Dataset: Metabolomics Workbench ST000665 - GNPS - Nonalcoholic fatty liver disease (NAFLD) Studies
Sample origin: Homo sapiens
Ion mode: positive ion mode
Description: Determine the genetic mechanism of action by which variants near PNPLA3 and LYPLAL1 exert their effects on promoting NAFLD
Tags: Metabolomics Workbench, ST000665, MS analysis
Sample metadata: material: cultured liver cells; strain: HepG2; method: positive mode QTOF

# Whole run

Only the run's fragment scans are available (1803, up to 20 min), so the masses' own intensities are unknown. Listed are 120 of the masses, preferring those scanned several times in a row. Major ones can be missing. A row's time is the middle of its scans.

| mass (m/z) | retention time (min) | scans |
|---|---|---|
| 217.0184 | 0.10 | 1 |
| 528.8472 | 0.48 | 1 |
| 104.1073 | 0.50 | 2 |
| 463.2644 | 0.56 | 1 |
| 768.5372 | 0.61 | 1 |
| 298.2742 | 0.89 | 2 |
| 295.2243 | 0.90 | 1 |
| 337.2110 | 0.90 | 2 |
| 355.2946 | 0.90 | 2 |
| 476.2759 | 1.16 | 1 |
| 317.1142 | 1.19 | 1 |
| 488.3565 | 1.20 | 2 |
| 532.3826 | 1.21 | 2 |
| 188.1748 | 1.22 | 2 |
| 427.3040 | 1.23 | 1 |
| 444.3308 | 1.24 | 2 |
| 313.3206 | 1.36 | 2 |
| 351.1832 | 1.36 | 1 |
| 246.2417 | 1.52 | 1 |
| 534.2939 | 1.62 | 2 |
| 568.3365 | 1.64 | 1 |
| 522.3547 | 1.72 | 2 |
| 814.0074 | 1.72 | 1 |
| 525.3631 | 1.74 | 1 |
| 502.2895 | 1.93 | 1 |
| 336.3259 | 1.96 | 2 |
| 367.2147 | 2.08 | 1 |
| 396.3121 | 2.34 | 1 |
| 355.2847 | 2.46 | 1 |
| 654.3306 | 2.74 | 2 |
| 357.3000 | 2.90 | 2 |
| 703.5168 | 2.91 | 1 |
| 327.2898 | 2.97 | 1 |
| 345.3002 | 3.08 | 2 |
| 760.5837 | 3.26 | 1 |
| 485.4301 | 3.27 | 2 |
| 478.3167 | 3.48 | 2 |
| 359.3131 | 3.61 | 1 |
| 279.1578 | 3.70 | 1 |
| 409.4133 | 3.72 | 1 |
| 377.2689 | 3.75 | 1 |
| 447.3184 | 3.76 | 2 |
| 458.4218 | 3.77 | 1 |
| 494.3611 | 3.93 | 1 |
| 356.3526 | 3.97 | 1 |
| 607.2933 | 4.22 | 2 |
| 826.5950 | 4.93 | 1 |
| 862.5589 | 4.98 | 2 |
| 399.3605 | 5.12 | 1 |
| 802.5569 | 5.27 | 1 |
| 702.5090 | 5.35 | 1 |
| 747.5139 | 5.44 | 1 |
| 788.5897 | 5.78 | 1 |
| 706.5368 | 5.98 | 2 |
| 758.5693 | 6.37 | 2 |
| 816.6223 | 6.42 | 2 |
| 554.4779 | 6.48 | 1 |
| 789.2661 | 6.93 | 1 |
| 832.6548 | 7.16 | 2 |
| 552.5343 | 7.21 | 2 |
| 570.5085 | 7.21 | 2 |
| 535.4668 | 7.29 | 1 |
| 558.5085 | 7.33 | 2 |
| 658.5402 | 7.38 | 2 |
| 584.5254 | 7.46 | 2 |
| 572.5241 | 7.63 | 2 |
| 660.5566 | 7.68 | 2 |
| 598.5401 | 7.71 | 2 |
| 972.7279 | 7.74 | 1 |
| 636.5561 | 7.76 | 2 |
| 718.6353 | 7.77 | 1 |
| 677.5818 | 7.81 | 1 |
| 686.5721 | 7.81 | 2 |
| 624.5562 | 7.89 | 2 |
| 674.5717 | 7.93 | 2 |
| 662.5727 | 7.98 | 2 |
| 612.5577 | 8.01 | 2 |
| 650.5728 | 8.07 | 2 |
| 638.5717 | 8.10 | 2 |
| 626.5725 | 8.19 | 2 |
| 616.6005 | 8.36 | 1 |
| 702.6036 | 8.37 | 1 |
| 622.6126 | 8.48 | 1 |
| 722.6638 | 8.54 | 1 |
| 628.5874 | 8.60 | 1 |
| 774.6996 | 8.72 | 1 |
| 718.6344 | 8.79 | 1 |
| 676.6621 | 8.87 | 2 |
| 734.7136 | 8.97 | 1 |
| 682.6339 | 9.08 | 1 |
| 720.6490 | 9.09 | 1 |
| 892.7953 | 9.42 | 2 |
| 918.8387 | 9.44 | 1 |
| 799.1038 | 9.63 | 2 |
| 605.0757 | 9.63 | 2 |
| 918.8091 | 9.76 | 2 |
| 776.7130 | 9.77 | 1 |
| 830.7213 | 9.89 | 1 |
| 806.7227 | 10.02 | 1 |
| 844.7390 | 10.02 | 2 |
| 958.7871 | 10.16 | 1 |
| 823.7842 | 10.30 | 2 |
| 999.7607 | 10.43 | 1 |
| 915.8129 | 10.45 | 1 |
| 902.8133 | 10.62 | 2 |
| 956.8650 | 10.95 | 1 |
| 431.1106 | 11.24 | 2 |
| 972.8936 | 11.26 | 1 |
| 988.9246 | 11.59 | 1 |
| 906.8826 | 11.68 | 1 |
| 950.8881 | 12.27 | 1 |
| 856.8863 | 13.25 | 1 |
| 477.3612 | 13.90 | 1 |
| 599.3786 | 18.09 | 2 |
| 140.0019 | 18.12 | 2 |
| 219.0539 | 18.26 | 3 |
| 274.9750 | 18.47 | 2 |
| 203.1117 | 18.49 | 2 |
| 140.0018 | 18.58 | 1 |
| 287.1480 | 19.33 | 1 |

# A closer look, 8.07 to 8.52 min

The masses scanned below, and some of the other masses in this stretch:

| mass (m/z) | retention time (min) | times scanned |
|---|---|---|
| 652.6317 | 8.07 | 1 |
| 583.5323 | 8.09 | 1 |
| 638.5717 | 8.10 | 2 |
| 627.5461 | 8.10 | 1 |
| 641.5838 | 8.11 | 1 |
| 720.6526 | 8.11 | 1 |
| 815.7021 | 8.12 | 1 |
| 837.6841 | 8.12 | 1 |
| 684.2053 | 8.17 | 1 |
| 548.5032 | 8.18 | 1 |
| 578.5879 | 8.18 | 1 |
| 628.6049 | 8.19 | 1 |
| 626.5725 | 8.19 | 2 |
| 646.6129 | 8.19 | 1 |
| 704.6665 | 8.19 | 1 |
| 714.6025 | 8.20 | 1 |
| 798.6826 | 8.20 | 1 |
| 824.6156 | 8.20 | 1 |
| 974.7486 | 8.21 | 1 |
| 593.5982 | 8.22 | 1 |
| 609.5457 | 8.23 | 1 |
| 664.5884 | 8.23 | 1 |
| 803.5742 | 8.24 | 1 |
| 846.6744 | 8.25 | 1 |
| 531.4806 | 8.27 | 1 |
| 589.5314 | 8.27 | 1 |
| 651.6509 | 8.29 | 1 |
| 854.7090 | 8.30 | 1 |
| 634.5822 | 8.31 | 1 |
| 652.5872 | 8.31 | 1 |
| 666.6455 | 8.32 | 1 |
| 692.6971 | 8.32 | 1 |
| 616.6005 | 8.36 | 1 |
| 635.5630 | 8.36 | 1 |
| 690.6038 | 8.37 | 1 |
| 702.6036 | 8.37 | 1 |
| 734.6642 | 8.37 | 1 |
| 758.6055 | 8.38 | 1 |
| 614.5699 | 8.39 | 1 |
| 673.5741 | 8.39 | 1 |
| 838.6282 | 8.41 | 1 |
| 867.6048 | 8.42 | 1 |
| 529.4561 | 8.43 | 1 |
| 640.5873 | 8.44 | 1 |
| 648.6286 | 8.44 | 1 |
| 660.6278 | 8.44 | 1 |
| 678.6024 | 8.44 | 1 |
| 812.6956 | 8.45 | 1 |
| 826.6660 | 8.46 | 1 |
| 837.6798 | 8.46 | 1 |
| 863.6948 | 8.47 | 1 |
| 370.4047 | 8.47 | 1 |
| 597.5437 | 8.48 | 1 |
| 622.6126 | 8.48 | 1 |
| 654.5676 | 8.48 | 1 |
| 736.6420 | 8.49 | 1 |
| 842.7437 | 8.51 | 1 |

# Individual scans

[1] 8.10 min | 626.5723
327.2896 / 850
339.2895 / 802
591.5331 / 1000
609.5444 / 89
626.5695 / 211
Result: Fragments are those of a diacylglycerol. Mass fits DG 17:0_18:1, C38H72O5, as [M+NH4]+.
Peak formulas, by exact mass: 327.2896 C20H39O3+; 339.2895 C21H39O3+; 591.5331 C38H71O4+ (H2O + NH3 lost); 609.5444 C38H73O5+ (NH3 lost); 626.5695 precursor

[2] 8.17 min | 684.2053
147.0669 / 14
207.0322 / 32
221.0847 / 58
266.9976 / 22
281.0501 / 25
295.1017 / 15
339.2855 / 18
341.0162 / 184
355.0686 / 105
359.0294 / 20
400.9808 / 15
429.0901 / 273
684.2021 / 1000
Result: Reads as siloxane background ion.

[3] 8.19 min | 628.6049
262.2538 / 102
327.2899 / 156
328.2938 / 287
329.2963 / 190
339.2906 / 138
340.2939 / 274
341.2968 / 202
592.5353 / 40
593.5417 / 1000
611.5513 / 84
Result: Tentative composition C42H78NO2+. This ion alone may not settle the call. Some main peaks are unassigned, so the spectrum may be mixed.

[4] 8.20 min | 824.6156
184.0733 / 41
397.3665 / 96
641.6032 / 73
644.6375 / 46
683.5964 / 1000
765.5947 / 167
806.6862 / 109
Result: PE 42:4, C47H86NO8P, [M+H]+; phosphatidylethanolamine by its class-specific fragments. Only the total of carbons and double bonds is known.
Peak formulas, by exact mass: 397.3665 C25H49O3+; 644.6375 C43H82NO2+; 683.5964 C45H79O4+

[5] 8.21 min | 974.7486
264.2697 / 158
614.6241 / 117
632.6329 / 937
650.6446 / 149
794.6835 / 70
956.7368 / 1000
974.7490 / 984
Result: Ion C54H104NO13+, likely [M+H]+ of C54H103NO13; structure open. Likely class: Sphingolipids.
Peak formulas, by exact mass: 264.2697 C18H34N+; 614.6241 C42H80NO+; 632.6329 C42H82NO2+; 650.6446 C42H84NO3+; 794.6835 C48H92NO7+; 956.7368 C54H102NO12+ (H2O lost); 974.7490 precursor

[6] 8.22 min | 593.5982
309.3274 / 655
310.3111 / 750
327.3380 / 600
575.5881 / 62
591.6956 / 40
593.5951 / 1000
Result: Ion formula C38H77N2O2+; adduct and structure open. Likely class: Fatty Acyls.
Peak formulas, by exact mass: 309.3274 C20H41N2+; 310.3111 C20H40NO+; 327.3380 C20H43N2O+; 575.5881 C38H75N2O+ (H2O lost); 593.5951 precursor

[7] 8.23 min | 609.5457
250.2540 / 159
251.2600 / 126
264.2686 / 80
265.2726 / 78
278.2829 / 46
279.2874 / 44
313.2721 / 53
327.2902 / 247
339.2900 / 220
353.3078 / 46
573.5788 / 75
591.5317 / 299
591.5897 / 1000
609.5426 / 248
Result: Elutes with scan 1, and the two masses fit one molecule, C38H72O5, as [M+NH4]+ there and [M+H]+ here. The ion is then C38H73O5+.

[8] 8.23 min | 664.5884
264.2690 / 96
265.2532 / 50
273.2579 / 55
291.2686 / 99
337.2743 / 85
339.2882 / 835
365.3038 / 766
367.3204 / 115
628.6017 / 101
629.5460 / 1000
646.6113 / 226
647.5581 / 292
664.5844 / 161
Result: The fragments point to diacylglycerol: DG 18:1_20:2, C41H74O5, [M+NH4]+.
Peak formulas, by exact mass: 264.2690 C18H34N+; 265.2532 C18H33O+; 273.2579 C20H33+; 291.2686 C20H35O+; 337.2743 C21H37O3+; 339.2882 C21H39O3+; 365.3038 C23H41O3+; 367.3204 C23H43O3+; 647.5581 C41H75O5+ (NH3 lost); 664.5844 precursor

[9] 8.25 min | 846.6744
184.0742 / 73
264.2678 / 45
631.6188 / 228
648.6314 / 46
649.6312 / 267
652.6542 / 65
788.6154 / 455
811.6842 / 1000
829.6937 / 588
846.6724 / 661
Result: Tentative composition C49H94NNaO6P+. This ion alone may not settle the call.

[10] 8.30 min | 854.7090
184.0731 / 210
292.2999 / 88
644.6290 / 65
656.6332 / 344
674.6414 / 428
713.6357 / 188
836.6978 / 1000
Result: A weak lead: HexCer 44:2;O3, C50H95NO9, [M+H]+.
Peak formulas, by exact mass: 292.2999 C20H38N+; 656.6332 C44H82NO2+; 674.6414 C44H84NO3+; 836.6978 C50H94NO8+ (H2O lost)

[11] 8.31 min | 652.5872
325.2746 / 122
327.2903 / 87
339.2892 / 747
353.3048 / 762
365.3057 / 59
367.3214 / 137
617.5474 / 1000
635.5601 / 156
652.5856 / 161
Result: The fragments point to diacylglycerol: DG 18:1_19:1, C40H74O5, [M+NH4]+. Chain lengths come from the fragments; sn-positions and double-bond positions are open.
Peak formulas, by exact mass: 325.2746 C20H37O3+; 327.2903 C20H39O3+; 339.2892 C21H39O3+; 353.3048 C22H41O3+; 365.3057 C23H41O3+; 367.3214 C23H43O3+; 617.5474 C40H73O4+ (H2O + NH3 lost); 635.5601 C40H75O5+ (NH3 lost); 652.5856 precursor

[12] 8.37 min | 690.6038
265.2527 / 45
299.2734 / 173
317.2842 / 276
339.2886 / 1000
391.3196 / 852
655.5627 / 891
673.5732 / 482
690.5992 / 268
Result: DG 18:1_22:3, C43H76O5, [M+NH4]+; diacylglycerol by its class-specific fragments.
Peak formulas, by exact mass: 265.2527 C18H33O+; 299.2734 C22H35+; 317.2842 C22H37O+; 339.2886 C21H39O3+; 391.3196 C25H43O3+; 655.5627 C43H75O4+ (H2O + NH3 lost); 673.5732 C43H77O5+ (NH3 lost); 690.5992 precursor

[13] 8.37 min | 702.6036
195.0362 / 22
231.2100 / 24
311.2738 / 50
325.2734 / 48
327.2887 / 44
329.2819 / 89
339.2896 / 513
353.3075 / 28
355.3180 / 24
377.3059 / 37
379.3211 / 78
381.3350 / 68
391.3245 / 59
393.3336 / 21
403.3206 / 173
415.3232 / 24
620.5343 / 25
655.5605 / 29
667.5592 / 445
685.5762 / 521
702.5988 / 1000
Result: Tentative composition C44H80NO5+.
Peak formulas, by exact mass: 231.2100 C17H27+; 311.2738 C23H35+; 325.2734 C20H37O3+; 327.2887 C20H39O3+; 339.2896 C21H39O3+; 377.3059 C24H41O3+; 379.3211 C24H43O3+; 381.3350 C24H45O3+; 403.3206 C26H43O3+; 415.3232 C27H43O3+; 685.5762 C44H77O5+ (NH3 lost); 702.5988 precursor

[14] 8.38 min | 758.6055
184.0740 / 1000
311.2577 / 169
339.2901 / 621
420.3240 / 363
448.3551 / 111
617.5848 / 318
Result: Ion formula C43H85NO7P+; adduct and structure open. Likely class: Glycerophospholipids.
Peak formulas, by exact mass: 184.0740 C5H15NO4P+; 311.2577 C19H35O3+; 339.2901 C21H39O3+; 420.3240 C22H47NO4P+; 448.3551 C24H51NO4P+; 617.5848 C41H77O3+

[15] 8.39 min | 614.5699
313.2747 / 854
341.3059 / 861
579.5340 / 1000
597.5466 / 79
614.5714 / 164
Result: Lipid: DG 16:0_18:0 (C37H72O5, [M+NH4]+).
Peak formulas, by exact mass: 313.2747 C19H37O3+; 341.3059 C21H41O3+; 579.5340 C37H71O4+ (H2O + NH3 lost); 597.5466 C37H73O5+ (NH3 lost); 614.5714 precursor

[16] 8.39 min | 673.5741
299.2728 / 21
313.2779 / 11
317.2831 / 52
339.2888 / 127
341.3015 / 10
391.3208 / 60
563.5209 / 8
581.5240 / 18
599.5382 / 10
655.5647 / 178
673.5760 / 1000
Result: Elutes with scan 12, and the two masses fit one molecule, C43H76O5, as [M+NH4]+ there and [M+H]+ here. The ion is then C43H77O5+.
Peak formulas, by exact mass: 299.2728 C22H35+; 317.2831 C22H37O+; 339.2888 C21H39O3+; 391.3208 C25H43O3+; 563.5209 C40H67O+; 599.5382 C40H71O3+ (C3H6O2 lost); 655.5647 C43H75O4+ (H2O lost); 673.5760 precursor

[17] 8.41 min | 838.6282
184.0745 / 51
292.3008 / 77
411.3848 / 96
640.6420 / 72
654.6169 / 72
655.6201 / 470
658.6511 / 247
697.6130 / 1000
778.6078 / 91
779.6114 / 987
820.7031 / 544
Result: Ion formula C48H89NO8P+; adduct and structure open. Likely class: Glycerophospholipids.
Peak formulas, by exact mass: 184.0745 C5H15NO4P+; 292.3008 C20H38N+; 411.3848 C26H51O3+; 640.6420 C44H82NO+; 654.6169 C44H80NO2+; 658.6511 C44H84NO2+; 697.6130 C46H81O4+; 778.6078 C46H85NO6P+ (C2H4O2 lost)

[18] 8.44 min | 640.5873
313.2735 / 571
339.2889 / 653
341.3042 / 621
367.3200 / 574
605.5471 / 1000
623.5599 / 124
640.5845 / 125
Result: DG 36:1, C39H74O5, [M+NH4]+; diacylglycerol by its class-specific fragments. Only the total of carbons and double bonds is known.
Peak formulas, by exact mass: 313.2735 C19H37O3+; 339.2889 C21H39O3+; 341.3042 C21H41O3+; 367.3200 C23H43O3+; 605.5471 C39H73O4+ (H2O + NH3 lost); 623.5599 C39H75O5+ (NH3 lost); 640.5845 precursor

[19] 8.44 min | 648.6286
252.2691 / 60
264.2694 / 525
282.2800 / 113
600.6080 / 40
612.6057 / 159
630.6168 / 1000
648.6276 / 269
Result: The fragments point to ceramide: Cer 18:1;O2/24:1, C42H81NO3, [M+H]+.
Peak formulas, by exact mass: 252.2691 C17H34N+; 264.2694 C18H34N+; 282.2800 C18H36NO+; 600.6080 C41H78NO+ (CH4O2 lost); 612.6057 C42H78NO+ (2 H2O lost); 630.6168 C42H80NO2+ (H2O lost); 648.6276 precursor

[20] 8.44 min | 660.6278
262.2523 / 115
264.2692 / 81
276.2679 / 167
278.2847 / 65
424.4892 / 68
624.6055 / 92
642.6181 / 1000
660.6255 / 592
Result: Ion formula C43H82NO3+; adduct and structure open. Likely class: Sphingolipids.
Peak formulas, by exact mass: 262.2523 C18H32N+; 264.2692 C18H34N+; 276.2679 C19H34N+; 278.2847 C19H36N+; 424.4892 C29H62N+; 624.6055 C43H78NO+ (2 H2O lost); 642.6181 C43H80NO2+ (H2O lost); 660.6255 precursor

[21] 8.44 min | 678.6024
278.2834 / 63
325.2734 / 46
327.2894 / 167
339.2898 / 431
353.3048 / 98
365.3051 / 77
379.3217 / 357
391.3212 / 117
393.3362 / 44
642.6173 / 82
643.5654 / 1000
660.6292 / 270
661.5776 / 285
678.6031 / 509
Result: Level 3: DG 39:3 | C42H76O5 | [M+NH4]+.
Peak formulas, by exact mass: 278.2834 C19H36N+; 325.2734 C20H37O3+; 327.2894 C20H39O3+; 339.2898 C21H39O3+; 353.3048 C22H41O3+; 365.3051 C23H41O3+; 379.3217 C24H43O3+; 391.3212 C25H43O3+; 393.3362 C25H45O3+; 643.5654 C42H75O4+ (H2O + NH3 lost); 661.5776 C42H77O5+ (NH3 lost); 678.6031 precursor

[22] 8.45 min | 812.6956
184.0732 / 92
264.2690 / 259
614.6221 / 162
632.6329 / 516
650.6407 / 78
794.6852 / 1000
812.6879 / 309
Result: Ion C48H94NO8+, likely [M+H]+ of C48H93NO8; structure open. Likely class: Sphingolipids.
Peak formulas, by exact mass: 264.2690 C18H34N+; 614.6221 C42H80NO+; 632.6329 C42H82NO2+; 794.6852 C48H92NO7+ (H2O lost)

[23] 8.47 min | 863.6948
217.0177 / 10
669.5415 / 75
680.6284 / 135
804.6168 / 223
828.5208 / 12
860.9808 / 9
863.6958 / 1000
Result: Ion formula C49H97N2NaO6P+; adduct and structure open.

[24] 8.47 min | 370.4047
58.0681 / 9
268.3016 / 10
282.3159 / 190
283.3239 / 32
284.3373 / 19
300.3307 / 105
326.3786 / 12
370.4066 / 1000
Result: Ion formula C24H52NO+; adduct and structure open. Likely class: Organonitrogen compounds.
Peak formulas, by exact mass: 268.3016 C18H38N+; 282.3159 C19H40N+ (C5H12O lost); 326.3786 C22H48N+ (C2H4O lost); 370.4066 precursor

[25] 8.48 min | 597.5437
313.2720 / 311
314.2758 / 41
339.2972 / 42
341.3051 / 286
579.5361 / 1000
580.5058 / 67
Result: Ion C37H73O5+, likely [M+H]+ of C37H72O5; structure open. Likely class: Glycerolipids.
Peak formulas, by exact mass: 313.2720 C19H37O3+; 341.3051 C21H41O3+; 579.5361 C37H71O4+ (H2O lost)

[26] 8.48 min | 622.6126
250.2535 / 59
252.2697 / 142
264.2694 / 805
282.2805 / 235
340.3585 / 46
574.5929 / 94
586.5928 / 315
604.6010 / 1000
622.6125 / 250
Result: Level 3: Cer 18:1;O2/22:0 | C40H79NO3 | [M+H]+.
Peak formulas, by exact mass: 250.2535 C17H32N+; 252.2697 C17H34N+; 264.2694 C18H34N+; 282.2805 C18H36NO+; 340.3585 C22H46NO+; 574.5929 C39H76NO+ (CH4O2 lost); 586.5928 C40H76NO+ (2 H2O lost); 604.6010 C40H78NO2+ (H2O lost); 622.6125 precursor

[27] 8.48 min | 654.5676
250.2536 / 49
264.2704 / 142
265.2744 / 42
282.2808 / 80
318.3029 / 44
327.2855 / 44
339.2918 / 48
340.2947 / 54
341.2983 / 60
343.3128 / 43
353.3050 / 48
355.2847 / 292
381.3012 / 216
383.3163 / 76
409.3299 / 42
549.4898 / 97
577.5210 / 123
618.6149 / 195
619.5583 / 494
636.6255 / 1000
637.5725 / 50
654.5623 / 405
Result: Tentative composition C39H76NO6+.
Peak formulas, by exact mass: 250.2536 C17H32N+; 264.2704 C18H34N+; 282.2808 C18H36NO+; 318.3029 C18H40NO3+; 339.2918 C21H39O3+; 353.3050 C22H41O3+; 355.2847 C21H39O4+; 381.3012 C23H41O4+; 383.3163 C23H43O4+; 409.3299 C25H45O4+; 549.4898 C35H65O4+; 577.5210 C37H69O4+ (C2H7NO2 lost); 619.5583 C39H73NO4+•; 654.5623 precursor

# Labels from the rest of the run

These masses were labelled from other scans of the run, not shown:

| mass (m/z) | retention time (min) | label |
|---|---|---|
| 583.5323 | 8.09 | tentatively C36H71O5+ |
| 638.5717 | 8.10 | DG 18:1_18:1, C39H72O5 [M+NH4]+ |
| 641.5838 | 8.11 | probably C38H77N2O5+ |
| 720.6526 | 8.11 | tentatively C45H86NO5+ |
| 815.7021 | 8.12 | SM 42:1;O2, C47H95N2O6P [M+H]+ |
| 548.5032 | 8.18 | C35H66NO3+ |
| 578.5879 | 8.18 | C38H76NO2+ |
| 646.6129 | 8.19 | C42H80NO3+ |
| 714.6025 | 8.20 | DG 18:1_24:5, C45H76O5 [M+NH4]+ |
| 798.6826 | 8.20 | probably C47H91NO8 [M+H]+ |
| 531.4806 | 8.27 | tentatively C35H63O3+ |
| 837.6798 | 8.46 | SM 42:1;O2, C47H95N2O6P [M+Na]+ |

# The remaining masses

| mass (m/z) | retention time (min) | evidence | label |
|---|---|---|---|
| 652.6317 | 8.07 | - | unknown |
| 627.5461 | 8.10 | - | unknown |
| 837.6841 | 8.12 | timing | probably [M+Na]+ of the molecule that gives 815.7021 (SM 42:1;O2) |
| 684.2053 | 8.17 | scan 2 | probably a siloxane background ion |
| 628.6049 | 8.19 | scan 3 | tentatively C42H78NO2+ (the spectrum may be mixed) |
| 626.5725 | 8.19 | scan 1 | DG 17:0_18:1, C38H72O5 [M+NH4]+ |
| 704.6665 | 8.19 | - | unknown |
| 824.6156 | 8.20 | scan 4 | PE 42:4, C47H86NO8P [M+H]+ |
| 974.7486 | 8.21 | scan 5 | probably C54H103NO13 [M+H]+ |
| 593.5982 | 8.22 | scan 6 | C38H77N2O2+ |
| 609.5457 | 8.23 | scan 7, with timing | probably [M+H]+ of the molecule that gives 626.5725 (DG 17:0_18:1) |
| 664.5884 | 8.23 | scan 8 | DG 18:1_20:2, C41H74O5 [M+NH4]+ |
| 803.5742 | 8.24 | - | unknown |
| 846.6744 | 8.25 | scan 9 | tentatively C49H94NNaO6P+ |
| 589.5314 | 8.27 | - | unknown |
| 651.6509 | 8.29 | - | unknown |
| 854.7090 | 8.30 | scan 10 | tentatively HexCer 44:2;O3, C50H95NO9 [M+H]+ |
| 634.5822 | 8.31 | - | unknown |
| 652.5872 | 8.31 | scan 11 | DG 18:1_19:1, C40H74O5 [M+NH4]+ |
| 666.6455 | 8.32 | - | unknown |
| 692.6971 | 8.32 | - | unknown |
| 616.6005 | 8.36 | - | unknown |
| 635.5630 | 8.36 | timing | probably [M+H]+ of the molecule that gives 652.5872 (DG 18:1_19:1) |
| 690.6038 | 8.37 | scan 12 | DG 18:1_22:3, C43H76O5 [M+NH4]+ |
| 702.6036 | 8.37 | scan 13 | tentatively C44H80NO5+ |
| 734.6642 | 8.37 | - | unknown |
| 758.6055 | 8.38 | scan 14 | C43H85NO7P+ |
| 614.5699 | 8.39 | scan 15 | DG 16:0_18:0, C37H72O5 [M+NH4]+ |
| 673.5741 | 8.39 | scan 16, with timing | probably [M+H]+ of the molecule that gives 690.6038 (DG 18:1_22:3) |
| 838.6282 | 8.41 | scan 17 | C48H89NO8P+ |
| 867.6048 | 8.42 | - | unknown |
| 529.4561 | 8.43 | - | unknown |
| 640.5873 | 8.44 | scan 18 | DG 36:1, C39H74O5 [M+NH4]+ |
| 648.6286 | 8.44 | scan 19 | Cer 18:1;O2/24:1, C42H81NO3 [M+H]+ |
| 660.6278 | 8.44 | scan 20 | C43H82NO3+ |
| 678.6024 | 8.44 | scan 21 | DG 39:3, C42H76O5 [M+NH4]+ |
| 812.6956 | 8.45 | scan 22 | probably C48H93NO8 [M+H]+ |
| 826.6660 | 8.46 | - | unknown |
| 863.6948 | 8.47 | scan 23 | probably C49H97N2NaO6P+ |
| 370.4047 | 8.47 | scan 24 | C24H52NO+ |
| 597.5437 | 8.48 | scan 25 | probably C37H72O5 [M+H]+ |
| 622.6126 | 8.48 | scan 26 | Cer 18:1;O2/22:0, C40H79NO3 [M+H]+ |
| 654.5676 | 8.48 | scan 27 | tentatively C39H76NO6+ |
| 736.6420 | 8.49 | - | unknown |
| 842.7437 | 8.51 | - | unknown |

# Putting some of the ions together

- At 8.12 min, 2 masses probably come from one molecule, SM 42:1;O2 (C47H95N2O6P): 815.7021 [M+H]+ and 837.6841 [M+Na]+.
- At 8.19 min, 2 masses probably come from one molecule, DG 17:0_18:1 (C38H72O5): 626.5725 [M+NH4]+ and 609.5457 [M+H]+.
- At 8.31 min, 2 masses probably come from one molecule, DG 18:1_19:1 (C40H74O5): 652.5872 [M+NH4]+ and 635.5630 [M+H]+.
- At 8.37 min, 2 masses probably come from one molecule, DG 18:1_22:3 (C43H76O5): 690.6038 [M+NH4]+ and 673.5741 [M+H]+.